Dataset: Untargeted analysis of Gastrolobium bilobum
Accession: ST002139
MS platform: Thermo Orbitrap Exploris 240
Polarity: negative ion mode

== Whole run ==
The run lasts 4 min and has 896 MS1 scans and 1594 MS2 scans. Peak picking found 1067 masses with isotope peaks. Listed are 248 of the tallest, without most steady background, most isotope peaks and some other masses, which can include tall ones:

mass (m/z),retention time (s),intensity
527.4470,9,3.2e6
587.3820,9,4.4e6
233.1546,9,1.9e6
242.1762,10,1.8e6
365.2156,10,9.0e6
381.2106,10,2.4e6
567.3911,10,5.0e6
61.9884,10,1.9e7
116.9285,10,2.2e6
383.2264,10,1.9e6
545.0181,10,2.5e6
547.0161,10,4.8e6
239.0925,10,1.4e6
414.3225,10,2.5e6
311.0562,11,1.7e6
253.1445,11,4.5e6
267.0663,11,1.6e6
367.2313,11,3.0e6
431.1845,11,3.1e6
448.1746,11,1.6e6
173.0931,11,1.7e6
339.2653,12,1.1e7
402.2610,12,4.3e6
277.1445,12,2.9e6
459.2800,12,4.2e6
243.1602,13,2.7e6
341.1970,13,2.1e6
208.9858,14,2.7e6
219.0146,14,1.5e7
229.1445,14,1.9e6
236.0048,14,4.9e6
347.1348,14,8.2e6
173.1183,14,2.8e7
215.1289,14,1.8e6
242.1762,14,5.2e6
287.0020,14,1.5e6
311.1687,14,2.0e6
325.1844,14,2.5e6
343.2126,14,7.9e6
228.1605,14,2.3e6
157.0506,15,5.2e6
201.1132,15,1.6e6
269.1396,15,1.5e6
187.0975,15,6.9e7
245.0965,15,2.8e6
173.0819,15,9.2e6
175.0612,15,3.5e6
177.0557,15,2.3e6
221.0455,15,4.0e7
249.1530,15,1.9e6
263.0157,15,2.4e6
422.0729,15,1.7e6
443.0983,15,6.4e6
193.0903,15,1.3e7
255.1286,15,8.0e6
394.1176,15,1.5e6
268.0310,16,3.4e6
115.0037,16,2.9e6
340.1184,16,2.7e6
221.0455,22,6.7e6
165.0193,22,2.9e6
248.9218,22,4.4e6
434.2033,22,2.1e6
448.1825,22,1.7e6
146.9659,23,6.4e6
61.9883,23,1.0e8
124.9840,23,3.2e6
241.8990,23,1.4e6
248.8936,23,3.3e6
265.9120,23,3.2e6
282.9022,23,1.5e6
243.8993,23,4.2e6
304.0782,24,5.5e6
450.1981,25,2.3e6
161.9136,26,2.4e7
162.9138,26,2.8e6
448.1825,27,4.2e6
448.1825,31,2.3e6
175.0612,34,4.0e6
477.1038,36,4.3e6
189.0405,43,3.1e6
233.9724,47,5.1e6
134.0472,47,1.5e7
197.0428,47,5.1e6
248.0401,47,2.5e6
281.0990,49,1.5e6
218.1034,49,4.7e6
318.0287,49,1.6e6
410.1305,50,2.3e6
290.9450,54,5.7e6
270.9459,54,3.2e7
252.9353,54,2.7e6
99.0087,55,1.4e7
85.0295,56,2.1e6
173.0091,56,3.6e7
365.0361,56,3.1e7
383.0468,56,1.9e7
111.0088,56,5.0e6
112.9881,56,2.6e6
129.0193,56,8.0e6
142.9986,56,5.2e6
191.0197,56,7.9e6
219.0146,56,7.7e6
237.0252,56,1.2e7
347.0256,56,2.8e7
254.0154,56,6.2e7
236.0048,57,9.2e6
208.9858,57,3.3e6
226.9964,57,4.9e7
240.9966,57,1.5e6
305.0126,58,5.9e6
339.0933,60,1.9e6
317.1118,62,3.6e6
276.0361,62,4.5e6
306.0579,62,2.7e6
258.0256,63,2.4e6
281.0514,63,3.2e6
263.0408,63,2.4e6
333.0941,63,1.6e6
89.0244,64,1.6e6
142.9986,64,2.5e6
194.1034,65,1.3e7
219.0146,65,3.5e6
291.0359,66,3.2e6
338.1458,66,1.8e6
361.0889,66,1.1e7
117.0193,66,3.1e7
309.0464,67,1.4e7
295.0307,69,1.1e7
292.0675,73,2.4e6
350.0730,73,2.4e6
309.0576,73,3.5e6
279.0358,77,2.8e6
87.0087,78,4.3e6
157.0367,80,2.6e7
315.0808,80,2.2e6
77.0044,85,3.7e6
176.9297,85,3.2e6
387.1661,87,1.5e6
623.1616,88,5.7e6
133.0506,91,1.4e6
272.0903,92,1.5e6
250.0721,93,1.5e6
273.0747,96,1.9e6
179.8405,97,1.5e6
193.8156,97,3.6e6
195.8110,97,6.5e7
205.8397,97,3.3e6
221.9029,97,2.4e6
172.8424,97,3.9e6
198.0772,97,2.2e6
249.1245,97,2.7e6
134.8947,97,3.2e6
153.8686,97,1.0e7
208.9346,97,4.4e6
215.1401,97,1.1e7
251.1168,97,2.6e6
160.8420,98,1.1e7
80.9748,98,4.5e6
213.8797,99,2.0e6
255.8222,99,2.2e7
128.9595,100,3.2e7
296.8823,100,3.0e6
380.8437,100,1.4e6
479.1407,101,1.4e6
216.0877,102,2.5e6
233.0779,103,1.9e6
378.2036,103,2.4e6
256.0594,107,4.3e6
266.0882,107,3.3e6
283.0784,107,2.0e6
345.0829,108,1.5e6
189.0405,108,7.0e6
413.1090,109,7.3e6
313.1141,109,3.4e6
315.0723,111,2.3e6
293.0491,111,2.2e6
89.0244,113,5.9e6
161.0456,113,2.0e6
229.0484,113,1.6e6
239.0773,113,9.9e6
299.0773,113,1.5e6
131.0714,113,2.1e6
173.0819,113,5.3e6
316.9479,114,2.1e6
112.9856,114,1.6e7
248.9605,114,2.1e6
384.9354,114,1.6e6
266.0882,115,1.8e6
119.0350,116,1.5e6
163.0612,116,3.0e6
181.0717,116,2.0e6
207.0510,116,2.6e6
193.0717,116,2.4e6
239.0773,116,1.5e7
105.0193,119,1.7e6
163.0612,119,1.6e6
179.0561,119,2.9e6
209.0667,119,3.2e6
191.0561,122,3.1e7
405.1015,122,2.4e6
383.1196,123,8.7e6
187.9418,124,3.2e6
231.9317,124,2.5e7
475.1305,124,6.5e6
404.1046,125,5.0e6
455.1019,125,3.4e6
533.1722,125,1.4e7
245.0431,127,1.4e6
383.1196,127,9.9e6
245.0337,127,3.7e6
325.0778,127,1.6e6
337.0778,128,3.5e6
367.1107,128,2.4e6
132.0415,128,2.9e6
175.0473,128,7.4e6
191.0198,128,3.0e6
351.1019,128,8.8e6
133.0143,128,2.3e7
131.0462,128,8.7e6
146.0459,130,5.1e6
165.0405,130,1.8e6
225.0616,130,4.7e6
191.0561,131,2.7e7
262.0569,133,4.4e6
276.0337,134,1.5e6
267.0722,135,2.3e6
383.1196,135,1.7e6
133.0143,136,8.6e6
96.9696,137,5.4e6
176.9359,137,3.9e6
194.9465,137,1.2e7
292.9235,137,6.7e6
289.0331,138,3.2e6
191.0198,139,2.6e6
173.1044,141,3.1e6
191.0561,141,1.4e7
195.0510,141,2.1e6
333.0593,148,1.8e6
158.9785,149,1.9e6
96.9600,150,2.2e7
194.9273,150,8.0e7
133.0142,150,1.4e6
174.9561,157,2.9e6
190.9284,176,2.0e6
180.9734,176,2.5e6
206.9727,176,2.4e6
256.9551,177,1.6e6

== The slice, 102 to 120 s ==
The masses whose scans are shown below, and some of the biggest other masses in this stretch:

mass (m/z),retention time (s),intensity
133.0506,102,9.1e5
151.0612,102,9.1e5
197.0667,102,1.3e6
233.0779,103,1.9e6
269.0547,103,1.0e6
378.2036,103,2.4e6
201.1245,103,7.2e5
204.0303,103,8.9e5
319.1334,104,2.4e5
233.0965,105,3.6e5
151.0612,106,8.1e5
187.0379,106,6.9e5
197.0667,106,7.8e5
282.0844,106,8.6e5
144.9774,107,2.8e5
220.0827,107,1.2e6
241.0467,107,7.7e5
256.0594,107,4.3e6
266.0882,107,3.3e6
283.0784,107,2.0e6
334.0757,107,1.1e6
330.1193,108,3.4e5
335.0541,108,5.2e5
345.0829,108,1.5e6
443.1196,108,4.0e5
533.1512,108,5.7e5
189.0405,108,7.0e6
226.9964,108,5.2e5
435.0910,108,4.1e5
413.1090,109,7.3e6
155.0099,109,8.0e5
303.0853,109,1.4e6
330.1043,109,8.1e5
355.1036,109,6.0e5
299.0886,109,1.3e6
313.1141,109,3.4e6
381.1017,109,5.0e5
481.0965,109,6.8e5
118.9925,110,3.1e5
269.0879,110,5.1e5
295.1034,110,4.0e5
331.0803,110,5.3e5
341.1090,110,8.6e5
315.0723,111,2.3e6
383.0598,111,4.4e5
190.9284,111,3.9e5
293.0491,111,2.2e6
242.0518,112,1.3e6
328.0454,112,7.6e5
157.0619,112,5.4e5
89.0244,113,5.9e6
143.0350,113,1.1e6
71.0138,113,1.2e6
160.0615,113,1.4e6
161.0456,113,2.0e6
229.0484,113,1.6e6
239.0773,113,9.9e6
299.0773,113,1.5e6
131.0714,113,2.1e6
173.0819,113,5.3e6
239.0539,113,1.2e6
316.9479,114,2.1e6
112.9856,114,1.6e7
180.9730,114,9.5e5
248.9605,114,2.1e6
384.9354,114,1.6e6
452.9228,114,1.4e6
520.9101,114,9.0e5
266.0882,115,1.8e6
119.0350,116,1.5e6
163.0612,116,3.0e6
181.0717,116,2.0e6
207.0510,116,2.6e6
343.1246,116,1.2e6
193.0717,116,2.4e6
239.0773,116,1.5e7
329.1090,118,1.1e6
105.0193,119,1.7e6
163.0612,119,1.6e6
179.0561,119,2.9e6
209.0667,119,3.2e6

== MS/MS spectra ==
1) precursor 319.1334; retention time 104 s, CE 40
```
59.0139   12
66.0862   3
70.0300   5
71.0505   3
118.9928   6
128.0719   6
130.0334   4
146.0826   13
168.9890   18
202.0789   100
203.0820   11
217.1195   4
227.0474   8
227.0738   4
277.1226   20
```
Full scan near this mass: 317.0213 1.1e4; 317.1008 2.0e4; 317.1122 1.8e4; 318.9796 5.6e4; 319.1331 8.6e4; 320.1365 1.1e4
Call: Precursor loses C2H2O to 277.1226. Ranked ion formulas (unconfirmed): C21H19O3- 0.23.

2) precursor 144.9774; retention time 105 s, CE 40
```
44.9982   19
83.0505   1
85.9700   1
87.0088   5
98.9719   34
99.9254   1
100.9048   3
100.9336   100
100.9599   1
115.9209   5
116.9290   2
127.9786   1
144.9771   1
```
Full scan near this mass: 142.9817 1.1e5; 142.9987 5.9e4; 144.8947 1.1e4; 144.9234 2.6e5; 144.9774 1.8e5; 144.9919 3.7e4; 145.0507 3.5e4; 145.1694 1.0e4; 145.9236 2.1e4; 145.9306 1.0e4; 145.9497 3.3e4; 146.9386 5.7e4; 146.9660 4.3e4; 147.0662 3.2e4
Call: Likely inorganic or metal-containing ion. Estimated probability 0.80. The spectrum may be mixed.

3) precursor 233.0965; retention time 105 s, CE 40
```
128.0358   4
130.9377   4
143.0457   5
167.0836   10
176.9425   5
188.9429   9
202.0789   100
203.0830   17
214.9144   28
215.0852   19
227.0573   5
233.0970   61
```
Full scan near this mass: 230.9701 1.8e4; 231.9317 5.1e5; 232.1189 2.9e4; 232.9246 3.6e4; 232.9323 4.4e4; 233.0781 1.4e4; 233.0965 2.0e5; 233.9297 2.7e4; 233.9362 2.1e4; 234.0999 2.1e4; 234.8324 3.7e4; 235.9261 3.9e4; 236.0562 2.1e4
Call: Precursor loses H2O to 215.0852. Ranked ion formulas (unconfirmed): C17H13O- 0.44.

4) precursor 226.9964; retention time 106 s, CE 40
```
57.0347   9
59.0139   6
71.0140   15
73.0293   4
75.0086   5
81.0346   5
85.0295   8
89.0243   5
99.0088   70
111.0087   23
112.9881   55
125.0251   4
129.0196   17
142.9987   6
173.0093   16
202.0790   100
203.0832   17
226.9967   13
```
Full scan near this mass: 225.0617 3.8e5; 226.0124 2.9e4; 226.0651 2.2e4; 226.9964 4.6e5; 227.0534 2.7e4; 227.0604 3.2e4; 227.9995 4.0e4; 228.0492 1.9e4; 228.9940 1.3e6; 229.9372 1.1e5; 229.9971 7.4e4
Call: Tentative composition C6H8ClO7-. This ion alone may not settle the call. Estimated probability 0.77.
Peak assignments: 57.0347 C3H5O- | 59.0139 C2H3O2- | 71.0140 C3H3O2- | 73.0293 C3H5O2- | 75.0086 C2H3O3- | 81.0346 C5H5O- | 85.0295 C4H5O2- | 89.0243 C3H5O3- | 99.0088 C4H3O3- | 111.0087 C5H3O3- | 112.9881 C4HO4- | 125.0251 C6H5O3- | 129.0196 C5H5O4- (loss of CH3ClO3) | 142.9987 C5H3O5- | 173.0093 C6H5O6- | 226.9967 C6H8ClO7- precursor

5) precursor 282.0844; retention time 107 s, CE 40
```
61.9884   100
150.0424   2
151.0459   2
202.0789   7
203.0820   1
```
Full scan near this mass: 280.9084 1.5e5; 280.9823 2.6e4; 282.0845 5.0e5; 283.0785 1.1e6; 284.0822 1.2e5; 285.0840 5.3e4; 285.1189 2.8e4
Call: Ion formula C10H12N5O5-; adduct and structure open. Estimated probability 0.92.

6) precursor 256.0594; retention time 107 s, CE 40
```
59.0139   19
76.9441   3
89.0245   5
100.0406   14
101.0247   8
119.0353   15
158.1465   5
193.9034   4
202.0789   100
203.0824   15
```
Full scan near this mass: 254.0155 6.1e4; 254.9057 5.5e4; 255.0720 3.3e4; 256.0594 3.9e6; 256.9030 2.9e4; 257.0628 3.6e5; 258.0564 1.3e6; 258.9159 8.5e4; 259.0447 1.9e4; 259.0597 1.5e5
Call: Ion formula C8H15ClNO6-; adduct and structure open. This ion alone may not settle the call. Much of the strong signal is not assigned to this ion.

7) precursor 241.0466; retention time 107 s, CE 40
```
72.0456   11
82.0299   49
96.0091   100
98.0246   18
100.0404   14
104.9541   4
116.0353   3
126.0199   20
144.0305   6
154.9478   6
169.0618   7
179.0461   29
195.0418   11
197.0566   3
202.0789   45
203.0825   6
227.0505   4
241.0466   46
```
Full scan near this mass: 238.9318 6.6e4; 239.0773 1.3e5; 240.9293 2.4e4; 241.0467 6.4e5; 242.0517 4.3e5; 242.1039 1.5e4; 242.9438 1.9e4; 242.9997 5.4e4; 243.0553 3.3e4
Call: Precursor loses CH2O2 to 195.0418.

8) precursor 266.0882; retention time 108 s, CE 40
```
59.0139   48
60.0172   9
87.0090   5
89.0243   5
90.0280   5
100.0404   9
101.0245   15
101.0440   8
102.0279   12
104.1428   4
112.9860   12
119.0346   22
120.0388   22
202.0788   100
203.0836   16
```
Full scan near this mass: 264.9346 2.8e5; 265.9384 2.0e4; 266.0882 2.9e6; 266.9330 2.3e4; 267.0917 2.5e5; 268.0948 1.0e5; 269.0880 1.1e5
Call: Appears at about the same time as scan 6, and together they fit one molecule, C8H15NO6, as [M+Cl]- there and [M+HCOO]- here. That would make the ion C9H16NO8-.

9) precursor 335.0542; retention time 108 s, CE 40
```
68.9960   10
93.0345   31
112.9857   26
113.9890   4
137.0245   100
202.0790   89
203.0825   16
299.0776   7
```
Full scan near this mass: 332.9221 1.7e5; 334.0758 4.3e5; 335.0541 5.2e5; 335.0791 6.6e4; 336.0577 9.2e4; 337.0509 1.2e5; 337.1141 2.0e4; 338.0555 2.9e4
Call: Ion formula C13H16ClO8-; adduct and structure open. This ion alone may not settle the call.

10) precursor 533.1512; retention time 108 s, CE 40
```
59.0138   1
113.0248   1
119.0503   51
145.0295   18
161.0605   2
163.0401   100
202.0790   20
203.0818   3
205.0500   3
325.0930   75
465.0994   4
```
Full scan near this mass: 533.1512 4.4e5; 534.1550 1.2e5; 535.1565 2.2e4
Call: Ion formula C22H29O15-; adduct and structure open. Estimated probability 0.99.
Peak assignments: 119.0503 C8H7O- | 145.0295 C9H5O2- | 163.0401 C9H7O3- | 325.0930 C15H17O8-

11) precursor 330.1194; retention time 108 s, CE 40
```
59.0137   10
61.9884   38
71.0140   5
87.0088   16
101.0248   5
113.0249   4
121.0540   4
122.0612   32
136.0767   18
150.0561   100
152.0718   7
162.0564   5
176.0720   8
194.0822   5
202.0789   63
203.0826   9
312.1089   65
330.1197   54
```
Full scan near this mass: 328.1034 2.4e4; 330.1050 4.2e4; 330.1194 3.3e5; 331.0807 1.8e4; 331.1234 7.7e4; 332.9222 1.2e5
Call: Ion formula C14H20NO8-; adduct and structure open. Estimated probability 1.00.
Peak assignments: 59.0137 C2H3O2- | 71.0140 C3H3O2- | 87.0088 C3H3O3- | 101.0248 C4H5O3- | 122.0612 C7H8NO- | 136.0767 C8H10NO- | 150.0561 C8H8NO2- | 152.0718 C8H10NO2- | 162.0564 C9H8NO2- | 176.0720 C10H10NO2- | 194.0822 C10H12NO3- | 312.1089 C14H18NO7- (loss of H2O) | 330.1197 C14H20NO8- precursor

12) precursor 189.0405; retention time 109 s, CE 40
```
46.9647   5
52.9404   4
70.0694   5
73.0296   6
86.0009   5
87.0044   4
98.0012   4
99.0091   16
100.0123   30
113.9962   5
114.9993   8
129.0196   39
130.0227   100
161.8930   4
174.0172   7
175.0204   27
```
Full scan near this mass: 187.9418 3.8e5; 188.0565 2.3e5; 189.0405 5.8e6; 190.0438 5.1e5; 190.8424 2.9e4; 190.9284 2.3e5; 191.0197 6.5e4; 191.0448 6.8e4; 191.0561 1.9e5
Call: Ion formula C7H9O6-; adduct and structure open. This scan alone may not settle the call. Much of the strong signal is not assigned to this ion.

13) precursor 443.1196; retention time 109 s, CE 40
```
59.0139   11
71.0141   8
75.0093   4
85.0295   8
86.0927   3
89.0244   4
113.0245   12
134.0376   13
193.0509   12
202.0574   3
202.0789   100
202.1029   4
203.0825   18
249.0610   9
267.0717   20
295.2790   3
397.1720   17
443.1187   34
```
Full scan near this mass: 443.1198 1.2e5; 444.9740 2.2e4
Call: [M-H]- of C19H24O12; a weak lead is COc1cc(C=CC(=O)OCC(O)COC2OC(C(=O)O)C(O)C(O)C2O)ccc1O or something close to it. Estimated probability 0.51.
Structure candidates for C19H24O12 [M-H]-, most likely first: COc1cc(C=CC(=O)OCC(O)COC2OC(C(=O)O)C(O)C(O)C2O)ccc1O 0.16 | something else 0.84
Peak assignments: 59.0139 C2H3O2- | 71.0141 C3H3O2- | 85.0295 C4H5O2- | 113.0245 C5H5O3- | 134.0376 C8H6O2-• | 193.0509 C10H9O4- | 249.0610 C9H13O8- | 267.0717 C9H15O9- | 443.1187 C19H23O12- precursor

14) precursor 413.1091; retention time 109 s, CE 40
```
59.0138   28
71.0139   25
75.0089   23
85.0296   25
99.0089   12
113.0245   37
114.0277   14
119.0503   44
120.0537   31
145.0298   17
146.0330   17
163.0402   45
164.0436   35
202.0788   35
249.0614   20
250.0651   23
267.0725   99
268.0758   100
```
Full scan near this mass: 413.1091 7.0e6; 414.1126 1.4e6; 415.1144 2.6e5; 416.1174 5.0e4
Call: Likely formula C18H22O11 ([M-H]-, ion C18H21O11-). Estimated probability 0.95.
Structure candidates for C18H22O11 [M-H]-, most likely first: O=C(C=Cc1ccc(O)cc1)OCC(O)COC1OC(C(=O)O)C(O)C(O)C1O (in silico) 0.10 | O=C(C=Cc1ccc(O)cc1)OCC(CO)OC1OC(C(=O)O)C(O)C(O)C1O (in silico) 0.03 | something else 0.87
Peak assignments: 59.0138 C2H3O2- | 71.0139 C3H3O2- | 75.0089 C2H3O3- | 85.0296 C4H5O2- | 99.0089 C4H3O3- | 113.0245 C5H5O3- | 119.0503 C8H7O- | 145.0298 C9H5O2- | 163.0402 C9H7O3- | 249.0614 C9H13O8- | 267.0725 C9H15O9-

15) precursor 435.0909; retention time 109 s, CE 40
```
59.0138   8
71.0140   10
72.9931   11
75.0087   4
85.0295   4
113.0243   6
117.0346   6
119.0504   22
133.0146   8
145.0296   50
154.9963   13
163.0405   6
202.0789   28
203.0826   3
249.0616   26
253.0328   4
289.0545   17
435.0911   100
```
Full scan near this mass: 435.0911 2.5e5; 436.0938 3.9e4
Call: Comes out with scan 14, and the two masses fit one molecule, C18H22O11, as [M-H]- there and [M+Na-2H]- here. The ion is then C18H20NaO11-.
Peak assignments: 59.0138 C2H3O2- | 71.0140 C3H3O2- | 72.9931 C2HO3- | 75.0087 C2H3O3- | 85.0295 C4H5O2- | 113.0243 C5H5O3- | 117.0346 C8H5O- | 119.0504 C8H7O- | 133.0146 C4H5O5- | 145.0296 C9H5O2- | 154.9963 C4H4NaO5- | 163.0405 C9H7O3- | 249.0616 C9H13O8- | 253.0328 C9H10NaO7- | 289.0545 C9H14NaO9- | 435.0911 C18H20NaO11- precursor

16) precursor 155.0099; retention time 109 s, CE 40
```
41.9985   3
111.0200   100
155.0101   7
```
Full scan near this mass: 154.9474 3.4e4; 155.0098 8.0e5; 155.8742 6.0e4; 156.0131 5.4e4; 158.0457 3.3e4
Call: Likely formula C5H4N2O4 ([M-H]-, ion C5H3N2O4-). Estimated probability 0.99.
Structure candidates for C5H4N2O4 [M-H]-, most likely first: Orotic acid, O=C(O)c1cc(O)nc(O)n1 0.36 | something else 0.64
Peak assignments: 111.0200 C4H3N2O2- (loss of CO2) | 155.0101 C5H3N2O4- precursor

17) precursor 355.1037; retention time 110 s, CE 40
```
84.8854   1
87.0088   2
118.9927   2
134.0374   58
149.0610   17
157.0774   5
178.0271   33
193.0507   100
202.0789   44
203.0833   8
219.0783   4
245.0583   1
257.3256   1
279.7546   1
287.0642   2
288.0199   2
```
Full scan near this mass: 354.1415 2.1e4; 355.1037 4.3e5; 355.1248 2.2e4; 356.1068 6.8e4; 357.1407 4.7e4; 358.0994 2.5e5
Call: Likely Feruloyl Hexoside, COc1cc(C=CC(=O)OC2OC(CO)C(O)C(O)C2O)ccc1O or a close isomer (C16H20O9, [M-H]-). Estimated probability 0.90. Class: Cinnamic acids and derivatives.
Structure candidates for C16H20O9 [M-H]-, most likely first: Feruloyl Hexoside, COc1cc(C=CC(=O)OC2OC(CO)C(O)C(O)C2O)ccc1O 0.39 | something else 0.61
Peak assignments: 134.0374 C8H6O2-• | 149.0610 C9H9O2- | 178.0271 C9H6O4-• | 193.0507 C10H9O4-

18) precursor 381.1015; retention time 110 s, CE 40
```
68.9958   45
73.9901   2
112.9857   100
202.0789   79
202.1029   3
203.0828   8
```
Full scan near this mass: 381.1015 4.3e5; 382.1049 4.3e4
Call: Ion formula C12H22NaO12-; adduct and structure open. This ion alone may not settle the call. Estimated probability 0.97.
Peak assignments: 68.9958 CH2NaO2- | 112.9857 C2H2NaO4-

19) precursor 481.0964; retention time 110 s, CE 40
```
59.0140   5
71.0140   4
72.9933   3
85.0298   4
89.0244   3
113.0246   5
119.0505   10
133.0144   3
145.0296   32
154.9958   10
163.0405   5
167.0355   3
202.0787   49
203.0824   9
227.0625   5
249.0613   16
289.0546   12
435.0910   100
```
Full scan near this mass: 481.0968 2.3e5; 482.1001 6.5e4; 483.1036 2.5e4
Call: Elutes with scan 14, and the two masses fit one molecule, C18H22O11, as [M-H]- there and [M-H+HCOONa]- here. So this ion is probably C19H22NaO13-.
Peak assignments: 59.0140 C2H3O2- | 71.0140 C3H3O2- | 85.0298 C4H5O2- | 113.0246 C5H5O3- | 119.0505 C8H7O- | 145.0296 C9H5O2- | 154.9958 C4H4NaO5- | 163.0405 C9H7O3- | 249.0613 C9H13O8- | 289.0546 C9H14NaO9- | 435.0910 C18H20NaO11- (loss of CH2O2)

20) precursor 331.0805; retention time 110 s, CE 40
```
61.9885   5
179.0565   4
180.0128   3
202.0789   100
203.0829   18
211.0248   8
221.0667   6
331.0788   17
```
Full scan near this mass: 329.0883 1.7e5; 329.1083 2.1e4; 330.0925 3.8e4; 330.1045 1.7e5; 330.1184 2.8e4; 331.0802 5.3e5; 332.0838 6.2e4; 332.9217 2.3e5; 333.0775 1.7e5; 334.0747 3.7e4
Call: Tentative composition C11H20ClO9-. This ion alone may not settle the call. Much of the strong signal is not assigned to this ion.

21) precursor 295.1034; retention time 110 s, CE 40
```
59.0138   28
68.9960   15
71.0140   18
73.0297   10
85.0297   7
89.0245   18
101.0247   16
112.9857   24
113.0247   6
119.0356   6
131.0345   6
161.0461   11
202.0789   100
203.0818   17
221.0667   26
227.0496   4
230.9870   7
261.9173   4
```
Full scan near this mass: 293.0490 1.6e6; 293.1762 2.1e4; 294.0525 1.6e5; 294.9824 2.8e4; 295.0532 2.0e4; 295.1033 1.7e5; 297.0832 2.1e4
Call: Elutes with scan 20, and the two masses fit one molecule, C11H20O9, as [M+Cl]- there and [M-H]- here. The ion is then C11H19O9-.

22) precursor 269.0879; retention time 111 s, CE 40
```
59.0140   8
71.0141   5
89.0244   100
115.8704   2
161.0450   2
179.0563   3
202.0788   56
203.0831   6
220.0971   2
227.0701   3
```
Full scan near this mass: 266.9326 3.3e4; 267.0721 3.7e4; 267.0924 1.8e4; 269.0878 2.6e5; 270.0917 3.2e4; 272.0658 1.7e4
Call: Ion formula C9H17O9-; adduct and structure open. Estimated probability 0.99.
Peak assignments: 59.0140 C2H3O2- | 71.0141 C3H3O2- | 89.0244 C3H5O3-

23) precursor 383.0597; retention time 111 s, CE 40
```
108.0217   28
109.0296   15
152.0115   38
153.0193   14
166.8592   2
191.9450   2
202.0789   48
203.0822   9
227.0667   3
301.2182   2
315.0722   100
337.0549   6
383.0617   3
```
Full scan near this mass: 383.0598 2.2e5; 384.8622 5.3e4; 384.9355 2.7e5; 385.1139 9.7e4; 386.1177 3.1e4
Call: Tentative composition C14H16NaO11-. This ion alone may not settle the call. Estimated probability 0.76.
Peak assignments: 108.0217 C6H4O2-• | 109.0296 C6H5O2- | 152.0115 C7H4O4-• | 153.0193 C7H5O4- | 315.0722 C13H15O9- (loss of CHNaO2) | 337.0549 C13H14NaO9- (loss of CH2O2) | 383.0617 C14H16NaO11- precursor

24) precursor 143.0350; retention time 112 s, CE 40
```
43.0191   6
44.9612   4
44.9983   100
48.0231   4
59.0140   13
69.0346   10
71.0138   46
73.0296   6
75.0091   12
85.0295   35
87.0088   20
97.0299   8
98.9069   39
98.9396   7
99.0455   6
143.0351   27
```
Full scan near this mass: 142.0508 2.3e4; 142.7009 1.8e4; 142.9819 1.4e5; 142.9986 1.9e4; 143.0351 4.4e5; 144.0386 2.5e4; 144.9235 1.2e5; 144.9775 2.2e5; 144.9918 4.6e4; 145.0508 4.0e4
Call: Ion formula C6H7O4-; adduct and structure open. Estimated probability 0.96.
Peak assignments: 43.0191 C2H3O- | 44.9983 CHO2- (loss of C5H6O2) | 59.0140 C2H3O2- (loss of C4H4O2) | 69.0346 C4H5O- (loss of C2H2O3) | 71.0138 C3H3O2- (loss of C3H4O2) | 73.0296 C3H5O2- (loss of C3H2O2) | 75.0091 C2H3O3- (loss of C4H4O) | 85.0295 C4H5O2- (loss of C2H2O2) | 87.0088 C3H3O3- (loss of C3H4O) | 97.0299 C5H5O2- (loss of CH2O2) | 99.0455 C5H7O2- (loss of CO2) | 143.0351 C6H7O4- precursor

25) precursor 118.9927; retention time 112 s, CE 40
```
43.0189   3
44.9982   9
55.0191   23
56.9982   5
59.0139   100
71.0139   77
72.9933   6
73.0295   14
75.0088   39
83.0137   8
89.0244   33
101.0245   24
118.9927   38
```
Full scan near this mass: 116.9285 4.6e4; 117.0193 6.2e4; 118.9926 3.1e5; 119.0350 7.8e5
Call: Unassigned. The spectrum may be mixed.

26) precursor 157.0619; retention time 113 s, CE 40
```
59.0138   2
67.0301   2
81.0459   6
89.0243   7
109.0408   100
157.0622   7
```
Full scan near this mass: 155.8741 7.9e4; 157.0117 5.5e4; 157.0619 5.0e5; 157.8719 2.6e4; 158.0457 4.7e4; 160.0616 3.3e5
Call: Likely formula C6H10N2O3 ([M-H]-, ion C6H9N2O3-). Estimated probability 0.99.
Structure candidates for C6H10N2O3 [M-H]-, most likely first: 1-(1H-imidazol-4-yl)propane-1,2,3-triol, OCC(O)C(O)c1c[nH]cn1 0.39 | 1-(1H-pyrazol-5-yl)propane-1,2,3-triol, OCC(O)C(O)c1ccn[nH]1 0.13 | something else 0.48
Peak assignments: 81.0459 C4H5N2- (loss of C2H4O3) | 89.0243 C3H5O3- (loss of C3H4N2) | 109.0408 C5H5N2O- (loss of CH4O2) | 157.0622 C6H9N2O3- precursor

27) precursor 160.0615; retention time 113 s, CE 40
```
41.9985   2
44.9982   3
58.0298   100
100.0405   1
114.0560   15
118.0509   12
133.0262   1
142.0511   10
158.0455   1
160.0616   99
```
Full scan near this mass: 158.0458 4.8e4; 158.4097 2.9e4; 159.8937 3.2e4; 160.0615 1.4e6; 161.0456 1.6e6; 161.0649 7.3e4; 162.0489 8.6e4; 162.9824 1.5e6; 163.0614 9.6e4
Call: Ion formula C6H10NO4-; adduct and structure open. Estimated probability 0.99.
Peak assignments: 58.0298 C2H4NO- | 114.0560 C5H8NO2- (loss of CH2O2) | 118.0509 C4H8NO3- (loss of C2H2O) | 142.0511 C6H8NO3- (loss of H2O) | 160.0616 C6H10NO4- precursor

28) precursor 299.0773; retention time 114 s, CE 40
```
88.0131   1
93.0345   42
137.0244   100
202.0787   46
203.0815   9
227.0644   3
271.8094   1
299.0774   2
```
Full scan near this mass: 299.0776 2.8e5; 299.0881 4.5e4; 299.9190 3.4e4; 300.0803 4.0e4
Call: Likely formula C13H16O8 ([M-H]-, ion C13H15O8-). Estimated probability 0.99.
Structure candidates for C13H16O8 [M-H]-, most likely first: Benzoic acid + 1O, O-Hex, O=C(O)c1ccc(OC2OC(CO)C(O)C(O)C2O)cc1 0.06 | O=C(O)c1cccc(OC2OC(CO)C(O)C(O)C2O)c1 0.04 | something else 0.90
Peak assignments: 93.0345 C6H5O- | 137.0244 C7H5O3- | 299.0774 C13H15O8- precursor

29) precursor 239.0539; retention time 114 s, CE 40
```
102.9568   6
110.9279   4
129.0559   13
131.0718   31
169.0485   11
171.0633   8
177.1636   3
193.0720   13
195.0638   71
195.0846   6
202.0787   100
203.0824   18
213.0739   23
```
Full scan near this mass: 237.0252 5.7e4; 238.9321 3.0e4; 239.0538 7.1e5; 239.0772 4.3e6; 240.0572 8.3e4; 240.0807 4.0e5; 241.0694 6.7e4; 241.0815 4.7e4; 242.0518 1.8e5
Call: Precursor loses CO2 to 195.0638. The spectrum may be mixed.

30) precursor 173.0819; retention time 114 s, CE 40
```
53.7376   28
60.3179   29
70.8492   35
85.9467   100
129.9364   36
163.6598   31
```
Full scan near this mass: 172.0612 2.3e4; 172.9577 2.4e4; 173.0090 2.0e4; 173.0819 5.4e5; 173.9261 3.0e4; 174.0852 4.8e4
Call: Ion formula C8H13O4-; adduct and structure open. This scan alone may not settle the call. Much of the strong signal is not assigned to this ion.

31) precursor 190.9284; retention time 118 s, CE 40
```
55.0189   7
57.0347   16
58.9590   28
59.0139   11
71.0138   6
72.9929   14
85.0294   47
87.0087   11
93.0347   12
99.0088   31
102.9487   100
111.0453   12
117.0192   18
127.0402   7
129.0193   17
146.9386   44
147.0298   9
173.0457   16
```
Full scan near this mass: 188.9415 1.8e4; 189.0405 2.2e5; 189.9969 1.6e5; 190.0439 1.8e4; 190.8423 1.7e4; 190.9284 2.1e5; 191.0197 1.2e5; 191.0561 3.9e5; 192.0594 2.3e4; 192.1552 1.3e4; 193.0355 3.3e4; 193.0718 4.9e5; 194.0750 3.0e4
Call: Precursor loses CO2 to 146.9386. The spectrum may be mixed.

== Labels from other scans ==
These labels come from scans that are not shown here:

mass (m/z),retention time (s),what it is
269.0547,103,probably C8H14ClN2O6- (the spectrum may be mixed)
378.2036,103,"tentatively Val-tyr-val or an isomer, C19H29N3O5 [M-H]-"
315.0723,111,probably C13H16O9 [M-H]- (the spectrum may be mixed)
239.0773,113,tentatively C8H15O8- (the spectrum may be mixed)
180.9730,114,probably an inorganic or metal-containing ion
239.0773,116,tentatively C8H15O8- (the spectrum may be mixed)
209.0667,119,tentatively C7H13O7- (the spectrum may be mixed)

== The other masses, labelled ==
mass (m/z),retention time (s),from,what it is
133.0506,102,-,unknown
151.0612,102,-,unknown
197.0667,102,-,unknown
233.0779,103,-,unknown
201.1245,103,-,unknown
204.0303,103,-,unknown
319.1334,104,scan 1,unknown
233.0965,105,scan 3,unknown
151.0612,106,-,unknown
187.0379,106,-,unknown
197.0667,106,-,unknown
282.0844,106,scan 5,C10H12N5O5-
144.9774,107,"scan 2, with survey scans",probably an isotope peak of 142.9818
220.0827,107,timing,probably [M-H]- of the molecule that gives 256.0594 (C8H15NO6)
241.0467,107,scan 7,unknown
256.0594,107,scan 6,"probably C8H15ClNO6- (the spectrum may be mixed), which with 220.0827, 266.0882, 283.0784 and 334.0757 fits [M+Cl]- of C8H15NO6"
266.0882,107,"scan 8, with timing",probably [M+HCOO]- of the molecule that gives 256.0594 (C8H15NO6)
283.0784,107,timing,probably [M+NO3]- of the molecule that gives 256.0594 (C8H15NO6)
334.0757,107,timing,probably [M+CF3COO]- of the molecule that gives 256.0594 (C8H15NO6)
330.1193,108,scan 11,C14H20NO8-
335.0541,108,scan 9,probably C13H16ClO8-
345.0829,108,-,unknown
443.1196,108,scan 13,"tentatively COc1cc(C=CC(=O)OCC(O)COC2OC(C(=O)O)C(O)C(O)C2O)ccc1O or an isomer, C19H24O12 [M-H]-"
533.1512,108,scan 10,C22H29O15-
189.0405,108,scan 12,probably C7H9O6- (the spectrum may be mixed)
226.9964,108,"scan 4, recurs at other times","tentatively C6H8ClO7- (perhaps background, or a peak's tail)"
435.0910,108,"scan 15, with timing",probably [M+Na-2H]- of the molecule that gives 413.1090 (C18H22O11)
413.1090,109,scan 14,probably C18H22O11 [M-H]-
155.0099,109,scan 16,probably C5H4N2O4 [M-H]-
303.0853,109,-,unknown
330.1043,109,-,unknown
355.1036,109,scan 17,"likely Feruloyl Hexoside or an isomer, C16H20O9 [M-H]-"
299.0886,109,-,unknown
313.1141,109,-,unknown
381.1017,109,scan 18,probably C12H22NaO12-
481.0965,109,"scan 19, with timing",probably [M-H+HCOONa]- of the molecule that gives 413.1090 (C18H22O11)
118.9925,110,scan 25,unknown
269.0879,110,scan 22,C9H17O9-
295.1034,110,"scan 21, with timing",probably [M-H]- of the molecule that gives 331.0803 (tentatively C11H20O9)
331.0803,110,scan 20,"tentatively C11H20ClO9- (the spectrum may be mixed), which with 295.1034 and 341.1090 fits [M+Cl]- of C11H20O9"
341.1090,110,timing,probably [M+HCOO]- of the molecule that gives 331.0803 (tentatively C11H20O9)
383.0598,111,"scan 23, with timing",probably [M-H+HCOONa]- of the molecule that gives 315.0723 (C13H16O9)
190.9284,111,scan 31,unknown
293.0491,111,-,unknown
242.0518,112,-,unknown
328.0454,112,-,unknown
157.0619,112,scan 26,probably C6H10N2O3 [M-H]-
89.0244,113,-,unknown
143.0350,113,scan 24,C6H7O4-
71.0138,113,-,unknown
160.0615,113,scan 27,C6H10NO4-
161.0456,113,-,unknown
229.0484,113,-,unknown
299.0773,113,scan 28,probably C13H16O8 [M-H]-
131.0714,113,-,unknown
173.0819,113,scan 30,probably C8H13O4- (the spectrum may be mixed)
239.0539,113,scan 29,unknown
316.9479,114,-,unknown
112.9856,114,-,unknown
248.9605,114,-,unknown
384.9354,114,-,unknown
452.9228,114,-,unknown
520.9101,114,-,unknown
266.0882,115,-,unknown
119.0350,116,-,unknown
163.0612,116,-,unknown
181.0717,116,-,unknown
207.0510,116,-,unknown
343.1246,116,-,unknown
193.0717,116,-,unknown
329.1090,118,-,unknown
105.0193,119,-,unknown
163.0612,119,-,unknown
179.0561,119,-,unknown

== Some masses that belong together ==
- At 107 s, 5 masses probably come from one molecule, C8H15NO6: 256.0594 [M+Cl]-, 220.0827 [M-H]-, 266.0882 [M+HCOO]-, 283.0784 [M+NO3]- and 334.0757 [M+CF3COO]-.
- At 109 s, 3 masses probably come from one molecule, C18H22O11: 413.1090 [M-H]-, 435.0910 [M+Na-2H]- and 481.0965 [M-H+HCOONa]-.
- At 110 s, 3 masses probably come from one molecule, C11H20O9: 331.0803 [M+Cl]-, 295.1034 [M-H]- and 341.1090 [M+HCOO]-.
- At 111 s, 2 masses probably come from one molecule, C13H16O9: 315.0723 [M-H]- and 383.0598 [M-H+HCOONa]-.